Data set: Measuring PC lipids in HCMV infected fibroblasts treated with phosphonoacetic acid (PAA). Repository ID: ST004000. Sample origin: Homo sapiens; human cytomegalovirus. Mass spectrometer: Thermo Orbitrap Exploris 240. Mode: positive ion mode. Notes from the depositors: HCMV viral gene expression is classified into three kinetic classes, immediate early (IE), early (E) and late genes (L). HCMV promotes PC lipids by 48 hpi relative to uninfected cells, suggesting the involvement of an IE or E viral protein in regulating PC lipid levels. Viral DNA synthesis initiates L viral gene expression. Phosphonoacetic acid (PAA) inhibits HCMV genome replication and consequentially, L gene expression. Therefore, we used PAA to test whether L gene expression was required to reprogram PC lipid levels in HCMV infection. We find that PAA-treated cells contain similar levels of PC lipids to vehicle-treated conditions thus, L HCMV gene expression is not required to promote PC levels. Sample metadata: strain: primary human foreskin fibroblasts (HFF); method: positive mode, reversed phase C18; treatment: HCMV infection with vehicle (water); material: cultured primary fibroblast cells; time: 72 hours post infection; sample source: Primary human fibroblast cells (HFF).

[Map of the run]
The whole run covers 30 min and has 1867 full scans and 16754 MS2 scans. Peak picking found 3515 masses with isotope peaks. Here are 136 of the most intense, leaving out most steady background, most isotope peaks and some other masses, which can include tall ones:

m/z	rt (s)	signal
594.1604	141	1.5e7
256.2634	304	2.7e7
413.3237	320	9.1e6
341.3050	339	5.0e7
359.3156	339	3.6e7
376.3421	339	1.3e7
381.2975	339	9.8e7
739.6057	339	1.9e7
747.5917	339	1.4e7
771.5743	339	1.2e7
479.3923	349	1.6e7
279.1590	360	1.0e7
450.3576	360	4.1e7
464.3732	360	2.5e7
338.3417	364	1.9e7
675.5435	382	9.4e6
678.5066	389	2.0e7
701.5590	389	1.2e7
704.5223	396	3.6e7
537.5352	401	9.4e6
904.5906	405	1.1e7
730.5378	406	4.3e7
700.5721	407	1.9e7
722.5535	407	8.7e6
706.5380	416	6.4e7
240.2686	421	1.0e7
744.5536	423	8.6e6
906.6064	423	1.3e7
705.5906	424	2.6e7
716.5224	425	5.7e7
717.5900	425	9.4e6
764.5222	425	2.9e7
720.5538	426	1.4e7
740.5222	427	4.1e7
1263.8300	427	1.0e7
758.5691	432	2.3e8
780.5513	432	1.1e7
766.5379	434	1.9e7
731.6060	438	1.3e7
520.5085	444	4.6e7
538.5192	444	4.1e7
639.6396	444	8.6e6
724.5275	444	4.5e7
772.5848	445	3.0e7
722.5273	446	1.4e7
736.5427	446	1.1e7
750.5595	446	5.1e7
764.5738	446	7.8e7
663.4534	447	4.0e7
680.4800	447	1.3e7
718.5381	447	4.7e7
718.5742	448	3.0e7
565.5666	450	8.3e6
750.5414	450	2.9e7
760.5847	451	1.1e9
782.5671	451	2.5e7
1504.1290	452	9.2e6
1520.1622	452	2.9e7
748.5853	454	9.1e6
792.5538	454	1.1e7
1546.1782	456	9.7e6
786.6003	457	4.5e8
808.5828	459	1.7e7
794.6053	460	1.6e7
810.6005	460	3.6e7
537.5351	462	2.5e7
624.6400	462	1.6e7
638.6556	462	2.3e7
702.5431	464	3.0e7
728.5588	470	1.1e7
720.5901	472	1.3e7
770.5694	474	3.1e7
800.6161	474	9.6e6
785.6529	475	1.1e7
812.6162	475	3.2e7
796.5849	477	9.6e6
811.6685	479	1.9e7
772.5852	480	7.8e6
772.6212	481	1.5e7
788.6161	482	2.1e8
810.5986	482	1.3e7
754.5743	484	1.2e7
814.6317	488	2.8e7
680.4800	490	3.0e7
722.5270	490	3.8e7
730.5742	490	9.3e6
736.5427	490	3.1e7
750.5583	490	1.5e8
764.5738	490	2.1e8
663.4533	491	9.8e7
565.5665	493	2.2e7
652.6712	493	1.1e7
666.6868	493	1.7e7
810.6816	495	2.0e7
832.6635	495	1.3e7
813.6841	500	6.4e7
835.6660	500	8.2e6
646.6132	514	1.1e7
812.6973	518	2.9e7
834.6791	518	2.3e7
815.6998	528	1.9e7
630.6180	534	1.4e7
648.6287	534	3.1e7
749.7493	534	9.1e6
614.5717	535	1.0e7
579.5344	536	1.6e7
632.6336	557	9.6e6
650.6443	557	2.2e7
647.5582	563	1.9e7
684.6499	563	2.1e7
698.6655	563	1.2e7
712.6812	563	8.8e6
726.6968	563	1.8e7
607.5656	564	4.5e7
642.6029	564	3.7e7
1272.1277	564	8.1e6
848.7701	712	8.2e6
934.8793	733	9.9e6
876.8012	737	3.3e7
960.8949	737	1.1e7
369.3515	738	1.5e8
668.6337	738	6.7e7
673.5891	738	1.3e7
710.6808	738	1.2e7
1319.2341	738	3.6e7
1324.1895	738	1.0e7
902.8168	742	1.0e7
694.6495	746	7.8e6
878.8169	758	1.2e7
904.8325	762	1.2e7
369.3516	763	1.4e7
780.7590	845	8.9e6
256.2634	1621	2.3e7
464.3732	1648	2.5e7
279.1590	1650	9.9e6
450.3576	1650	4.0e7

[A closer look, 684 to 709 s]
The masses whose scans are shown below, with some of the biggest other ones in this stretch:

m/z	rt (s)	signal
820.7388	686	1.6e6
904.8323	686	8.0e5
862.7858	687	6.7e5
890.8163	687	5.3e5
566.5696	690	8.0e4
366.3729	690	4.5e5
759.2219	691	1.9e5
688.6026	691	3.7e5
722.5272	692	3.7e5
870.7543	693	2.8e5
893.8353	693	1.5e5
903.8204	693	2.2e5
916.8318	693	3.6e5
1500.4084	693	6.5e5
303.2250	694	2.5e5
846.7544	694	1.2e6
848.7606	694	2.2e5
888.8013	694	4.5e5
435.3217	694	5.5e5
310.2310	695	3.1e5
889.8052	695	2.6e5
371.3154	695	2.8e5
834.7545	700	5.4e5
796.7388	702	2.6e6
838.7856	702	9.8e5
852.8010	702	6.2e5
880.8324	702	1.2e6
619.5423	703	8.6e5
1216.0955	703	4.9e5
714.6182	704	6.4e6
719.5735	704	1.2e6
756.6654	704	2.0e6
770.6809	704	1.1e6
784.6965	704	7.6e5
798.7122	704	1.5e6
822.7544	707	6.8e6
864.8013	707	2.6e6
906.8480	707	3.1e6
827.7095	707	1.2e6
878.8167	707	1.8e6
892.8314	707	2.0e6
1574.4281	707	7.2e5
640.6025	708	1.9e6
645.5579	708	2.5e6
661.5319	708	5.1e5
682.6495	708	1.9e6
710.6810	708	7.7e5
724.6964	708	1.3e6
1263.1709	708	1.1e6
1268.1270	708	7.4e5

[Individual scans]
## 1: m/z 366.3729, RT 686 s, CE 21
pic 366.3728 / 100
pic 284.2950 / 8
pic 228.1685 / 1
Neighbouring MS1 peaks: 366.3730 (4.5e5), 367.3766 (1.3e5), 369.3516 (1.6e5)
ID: Composition C24H48NO+; not identified further. A better scan would help confirm this.
Peaks: m/z 366.3728 C24H48NO+ precursor | m/z 284.2950 C18H38NO+ loss of C6H10

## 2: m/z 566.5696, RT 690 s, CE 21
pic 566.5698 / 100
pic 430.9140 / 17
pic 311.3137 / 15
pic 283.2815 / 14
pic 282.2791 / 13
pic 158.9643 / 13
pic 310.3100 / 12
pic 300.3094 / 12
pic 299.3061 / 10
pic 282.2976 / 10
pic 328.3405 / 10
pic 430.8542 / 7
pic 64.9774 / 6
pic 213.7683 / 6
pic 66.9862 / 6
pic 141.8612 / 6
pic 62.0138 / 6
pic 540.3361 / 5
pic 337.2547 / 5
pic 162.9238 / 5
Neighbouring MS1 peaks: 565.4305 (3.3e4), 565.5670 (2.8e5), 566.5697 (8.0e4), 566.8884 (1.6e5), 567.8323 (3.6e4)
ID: Composition C36H73N2O2+; not identified further. The selected precursor is its M+1 isotope peak. The spectrum may be mixed.

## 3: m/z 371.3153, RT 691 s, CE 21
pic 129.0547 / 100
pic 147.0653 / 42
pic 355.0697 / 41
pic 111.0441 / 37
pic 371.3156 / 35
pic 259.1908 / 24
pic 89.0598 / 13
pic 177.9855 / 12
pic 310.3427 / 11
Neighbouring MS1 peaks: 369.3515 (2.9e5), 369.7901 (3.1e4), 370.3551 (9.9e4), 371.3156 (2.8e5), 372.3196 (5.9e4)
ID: [M+H]+ of C22H42O4, probably Di(2-ethylhexyl) adipate, CCCCC(CC)COC(=O)CCCCC(=O)OCC(CC)CCCC. Likely class: Fatty Acyls.
Structure candidates for C22H42O4 [M+H]+, most likely first: Di(2-ethylhexyl) adipate, CCCCC(CC)COC(=O)CCCCC(=O)OCC(CC)CCCC (0.88) | Dioctyl adipate, CCCCCCCCOC(=O)CCCCC(=O)OCCCCCCCC (0.03) | something else (0.09)
Peaks: m/z 371.3156 C22H43O4+ precursor | m/z 259.1908 C14H27O4+ from *OC(=O)CCCCC(=O)OCC(CC)CCCC | m/z 147.0653 C6H11O4+ | m/z 129.0547 C6H9O3+ | m/z 111.0441 C6H7O2+

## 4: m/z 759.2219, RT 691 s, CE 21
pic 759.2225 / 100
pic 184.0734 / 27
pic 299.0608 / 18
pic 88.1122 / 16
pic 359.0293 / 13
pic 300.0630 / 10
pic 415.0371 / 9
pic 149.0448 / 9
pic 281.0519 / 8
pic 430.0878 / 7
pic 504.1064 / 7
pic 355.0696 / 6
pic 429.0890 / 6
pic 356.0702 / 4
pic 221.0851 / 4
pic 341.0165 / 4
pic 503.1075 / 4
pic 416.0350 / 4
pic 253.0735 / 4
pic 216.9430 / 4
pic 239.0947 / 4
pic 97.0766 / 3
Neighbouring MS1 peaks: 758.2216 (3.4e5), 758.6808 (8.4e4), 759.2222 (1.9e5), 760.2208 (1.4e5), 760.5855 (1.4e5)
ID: Unassigned.

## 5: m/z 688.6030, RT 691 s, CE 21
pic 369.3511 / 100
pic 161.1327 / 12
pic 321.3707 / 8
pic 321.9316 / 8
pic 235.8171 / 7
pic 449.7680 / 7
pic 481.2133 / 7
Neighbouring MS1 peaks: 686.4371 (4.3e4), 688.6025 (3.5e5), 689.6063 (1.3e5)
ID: cholesteryl ester; CE 20:5; C47H74O2; [M+NH4]+.
Peaks: m/z 369.3511 C27H45+ | m/z 161.1327 C12H17+

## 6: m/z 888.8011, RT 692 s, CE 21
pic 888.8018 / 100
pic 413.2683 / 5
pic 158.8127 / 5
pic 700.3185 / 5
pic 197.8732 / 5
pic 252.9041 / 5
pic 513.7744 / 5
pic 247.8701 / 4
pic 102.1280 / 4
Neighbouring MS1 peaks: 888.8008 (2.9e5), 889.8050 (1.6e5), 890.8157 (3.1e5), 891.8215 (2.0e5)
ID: Tentative composition C56H106NO6+.

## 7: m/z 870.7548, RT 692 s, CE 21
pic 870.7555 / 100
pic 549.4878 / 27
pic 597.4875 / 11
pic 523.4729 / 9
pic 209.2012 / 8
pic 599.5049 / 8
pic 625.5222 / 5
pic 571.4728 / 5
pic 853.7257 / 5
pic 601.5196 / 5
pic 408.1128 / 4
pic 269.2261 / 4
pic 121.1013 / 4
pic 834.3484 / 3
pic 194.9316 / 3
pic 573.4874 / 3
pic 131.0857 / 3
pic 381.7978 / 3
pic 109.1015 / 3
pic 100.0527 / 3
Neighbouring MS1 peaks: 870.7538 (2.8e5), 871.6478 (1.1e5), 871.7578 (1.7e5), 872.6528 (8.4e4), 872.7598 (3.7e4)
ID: Lipid: TG 52:5 (C55H96O6, [M+NH4]+).
Peaks: m/z 870.7555 C55H100NO6+ precursor | m/z 853.7257 C55H97O6+ loss of NH3 | m/z 601.5196 C39H69O4+ | m/z 599.5049 C39H67O4+ | m/z 597.4875 C39H65O4+ | m/z 573.4874 C37H65O4+ | m/z 571.4728 C37H63O4+ | m/z 549.4878 C35H65O4+ | m/z 523.4729 C33H63O4+ | m/z 269.2261 C20H29+ | m/z 131.0857 C10H11+ | m/z 121.1013 C9H13+ | m/z 109.1015 C8H13+

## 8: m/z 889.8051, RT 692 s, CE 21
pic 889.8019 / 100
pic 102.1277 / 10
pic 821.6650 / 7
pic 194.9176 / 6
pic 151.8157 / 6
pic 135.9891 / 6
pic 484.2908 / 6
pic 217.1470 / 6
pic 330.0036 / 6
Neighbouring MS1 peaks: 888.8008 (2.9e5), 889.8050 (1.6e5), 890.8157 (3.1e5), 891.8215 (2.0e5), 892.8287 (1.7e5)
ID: Tentative composition C56H106NO6+. The selected precursor is its M+1 isotope peak.

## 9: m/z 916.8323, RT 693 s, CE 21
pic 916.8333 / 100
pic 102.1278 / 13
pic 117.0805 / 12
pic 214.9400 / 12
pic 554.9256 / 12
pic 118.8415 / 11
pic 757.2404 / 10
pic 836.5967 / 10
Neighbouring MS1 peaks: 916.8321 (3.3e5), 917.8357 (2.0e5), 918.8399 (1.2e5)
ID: Tentative composition C58H110NO6+.

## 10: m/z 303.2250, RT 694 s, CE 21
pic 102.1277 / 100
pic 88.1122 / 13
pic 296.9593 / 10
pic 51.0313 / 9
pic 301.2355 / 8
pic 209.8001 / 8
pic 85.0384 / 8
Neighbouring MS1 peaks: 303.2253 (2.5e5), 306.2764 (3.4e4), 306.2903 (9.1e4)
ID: Unknown.

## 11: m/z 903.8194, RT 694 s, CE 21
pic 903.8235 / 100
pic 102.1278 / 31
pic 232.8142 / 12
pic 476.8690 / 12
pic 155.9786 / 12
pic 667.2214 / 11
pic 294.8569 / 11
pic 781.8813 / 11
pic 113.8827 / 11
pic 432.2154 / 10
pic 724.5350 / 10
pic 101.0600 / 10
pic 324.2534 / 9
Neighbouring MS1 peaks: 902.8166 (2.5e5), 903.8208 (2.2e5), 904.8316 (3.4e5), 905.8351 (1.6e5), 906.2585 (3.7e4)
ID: Tentative composition C57H108NO6+. The selected precursor is its M+1 isotope peak.

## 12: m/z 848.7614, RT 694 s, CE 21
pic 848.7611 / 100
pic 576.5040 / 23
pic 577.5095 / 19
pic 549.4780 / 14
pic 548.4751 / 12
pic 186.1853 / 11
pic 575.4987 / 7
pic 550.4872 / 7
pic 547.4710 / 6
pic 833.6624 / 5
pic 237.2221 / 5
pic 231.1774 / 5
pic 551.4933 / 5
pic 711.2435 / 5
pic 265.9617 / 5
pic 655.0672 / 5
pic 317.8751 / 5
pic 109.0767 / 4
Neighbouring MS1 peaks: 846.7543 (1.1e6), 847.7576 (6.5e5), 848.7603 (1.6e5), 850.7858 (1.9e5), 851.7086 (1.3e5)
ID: Composition C53H100NO6+; not identified further. The selected precursor is its M+2 isotope peak.

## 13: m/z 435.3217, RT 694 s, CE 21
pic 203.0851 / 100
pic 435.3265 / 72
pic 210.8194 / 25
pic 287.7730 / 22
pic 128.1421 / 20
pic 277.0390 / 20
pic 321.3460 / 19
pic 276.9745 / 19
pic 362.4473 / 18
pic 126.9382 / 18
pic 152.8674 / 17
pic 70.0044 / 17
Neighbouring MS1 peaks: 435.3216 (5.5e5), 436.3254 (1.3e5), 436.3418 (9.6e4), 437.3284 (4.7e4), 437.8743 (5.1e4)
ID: Candidate ion formulas, none certain: C25H43N2O4+, score 0.15.

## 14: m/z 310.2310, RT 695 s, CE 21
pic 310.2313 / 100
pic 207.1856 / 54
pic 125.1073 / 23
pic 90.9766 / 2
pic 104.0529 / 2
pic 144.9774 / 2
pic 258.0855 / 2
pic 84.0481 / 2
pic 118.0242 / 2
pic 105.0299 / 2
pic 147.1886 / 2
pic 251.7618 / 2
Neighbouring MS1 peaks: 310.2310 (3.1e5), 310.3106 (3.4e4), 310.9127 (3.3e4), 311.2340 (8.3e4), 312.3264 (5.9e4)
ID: Tentative composition C17H32N3S+.
Structure candidates for C17H31N3S [M+H]+, most likely first: N,N'-dicyclohexylthiomorpholine-4-carboximidamide, C1CCC(N=C(NC2CCCCC2)N2CCSCC2)CC1 (0.46) | something else (0.54)
Peaks: m/z 310.2313 C17H32N3S+ precursor | m/z 207.1856 C13H23N2+ loss of C4H9NS | m/z 125.1073 C7H13N2+ loss of C10H19NS

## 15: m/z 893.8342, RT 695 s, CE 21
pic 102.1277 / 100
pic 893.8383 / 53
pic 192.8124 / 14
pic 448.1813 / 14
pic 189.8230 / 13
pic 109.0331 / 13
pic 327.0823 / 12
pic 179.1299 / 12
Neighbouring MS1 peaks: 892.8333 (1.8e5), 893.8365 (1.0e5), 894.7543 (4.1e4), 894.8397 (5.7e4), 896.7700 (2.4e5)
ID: Tentative composition C56H110NO6+. The selected precursor is its M+1 isotope peak.

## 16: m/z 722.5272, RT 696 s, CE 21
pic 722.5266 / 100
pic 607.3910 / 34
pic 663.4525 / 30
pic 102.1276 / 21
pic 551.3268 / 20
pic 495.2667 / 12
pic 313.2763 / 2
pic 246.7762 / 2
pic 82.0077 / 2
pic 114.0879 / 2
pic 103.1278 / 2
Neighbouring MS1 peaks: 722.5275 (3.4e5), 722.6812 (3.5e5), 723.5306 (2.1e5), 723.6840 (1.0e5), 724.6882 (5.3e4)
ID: Candidate ion formulas, none certain: C45H73NO4P+, score 0.33. Neutral losses: C3H9N to 663.4525. The spectrum may be mixed.

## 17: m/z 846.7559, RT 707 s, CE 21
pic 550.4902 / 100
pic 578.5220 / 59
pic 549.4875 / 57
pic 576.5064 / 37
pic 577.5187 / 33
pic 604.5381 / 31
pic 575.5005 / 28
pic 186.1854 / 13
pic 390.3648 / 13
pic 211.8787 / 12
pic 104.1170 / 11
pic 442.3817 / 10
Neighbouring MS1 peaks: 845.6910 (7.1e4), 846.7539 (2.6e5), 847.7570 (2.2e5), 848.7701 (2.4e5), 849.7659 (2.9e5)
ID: Composition C53H100NO6+; not identified further.

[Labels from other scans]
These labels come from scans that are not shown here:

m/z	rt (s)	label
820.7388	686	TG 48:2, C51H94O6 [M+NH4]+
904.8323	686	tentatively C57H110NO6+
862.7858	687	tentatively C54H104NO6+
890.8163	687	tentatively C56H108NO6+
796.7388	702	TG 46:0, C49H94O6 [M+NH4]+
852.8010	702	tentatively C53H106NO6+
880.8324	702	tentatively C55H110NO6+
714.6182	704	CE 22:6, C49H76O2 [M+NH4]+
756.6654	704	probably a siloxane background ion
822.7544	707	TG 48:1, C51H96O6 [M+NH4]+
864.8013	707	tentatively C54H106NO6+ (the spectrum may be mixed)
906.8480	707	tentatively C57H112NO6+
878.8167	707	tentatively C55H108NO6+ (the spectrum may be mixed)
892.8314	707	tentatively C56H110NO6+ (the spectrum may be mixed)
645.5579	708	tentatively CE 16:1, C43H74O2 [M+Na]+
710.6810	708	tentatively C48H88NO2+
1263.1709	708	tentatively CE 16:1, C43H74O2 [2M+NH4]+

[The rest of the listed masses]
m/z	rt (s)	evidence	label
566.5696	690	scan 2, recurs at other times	perhaps an isotope peak of C36H73N2O2+ (perhaps background, or a peak's tail)
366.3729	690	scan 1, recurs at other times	probably C24H48NO+ (perhaps background, or a peak's tail)
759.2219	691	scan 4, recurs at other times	not assigned (perhaps background, or a peak's tail)
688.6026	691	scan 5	CE 20:5, C47H74O2 [M+NH4]+
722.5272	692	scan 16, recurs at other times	not assigned (perhaps background, or a peak's tail)
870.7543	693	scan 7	TG 52:5, C55H96O6 [M+NH4]+
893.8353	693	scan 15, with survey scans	probably an isotope peak of 892.8309
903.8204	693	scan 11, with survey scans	probably an isotope peak of 902.8169
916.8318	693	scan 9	tentatively C58H110NO6+
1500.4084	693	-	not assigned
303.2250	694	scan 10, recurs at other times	not assigned (perhaps background, or a peak's tail)
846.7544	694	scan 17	probably C53H100NO6+
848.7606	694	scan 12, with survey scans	probably an isotope peak of 846.7544
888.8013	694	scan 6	tentatively C56H106NO6+
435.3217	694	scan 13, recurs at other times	not assigned (perhaps background, or a peak's tail)
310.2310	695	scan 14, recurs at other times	tentatively C17H32N3S+ (perhaps background, or a peak's tail)
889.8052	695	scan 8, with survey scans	probably an isotope peak of 888.8013
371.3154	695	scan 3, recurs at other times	likely Di(2-ethylhexyl) adipate, C22H42O4 [M+H]+, usually a lab contaminant (perhaps background, or a peak's tail)
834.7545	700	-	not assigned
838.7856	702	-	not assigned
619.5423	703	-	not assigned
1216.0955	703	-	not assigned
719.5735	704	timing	probably [M+Na]+ of the molecule that gives 714.6182 (CE 22:6)
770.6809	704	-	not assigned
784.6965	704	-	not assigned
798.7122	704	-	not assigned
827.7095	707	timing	probably [M+Na]+ of the molecule that gives 822.7544 (TG 48:1)
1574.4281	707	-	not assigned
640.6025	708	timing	probably [M+NH4]+ of the molecule that gives 645.5579 (tentatively CE 16:1)
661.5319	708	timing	probably [M+K]+ of the molecule that gives 645.5579 (tentatively CE 16:1)
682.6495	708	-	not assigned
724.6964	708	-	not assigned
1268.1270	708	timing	probably [2M+Na]+ of the molecule that gives 645.5579 (tentatively CE 16:1)

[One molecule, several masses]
- At 704 s, 2 masses probably come from one molecule, CE 22:6 (C49H76O2): 714.6182 [M+NH4]+ and 719.5735 [M+Na]+.
- At 707 s, 2 masses probably come from one molecule, TG 48:1 (C51H96O6): 822.7544 [M+NH4]+ and 827.7095 [M+Na]+.
- At 708 s, 4 masses probably come from one molecule, tentatively CE 16:1 (C43H74O2): 645.5579 [M+Na]+, 640.6025 [M+NH4]+, 661.5319 [M+K]+ and 1268.1270 [2M+Na]+.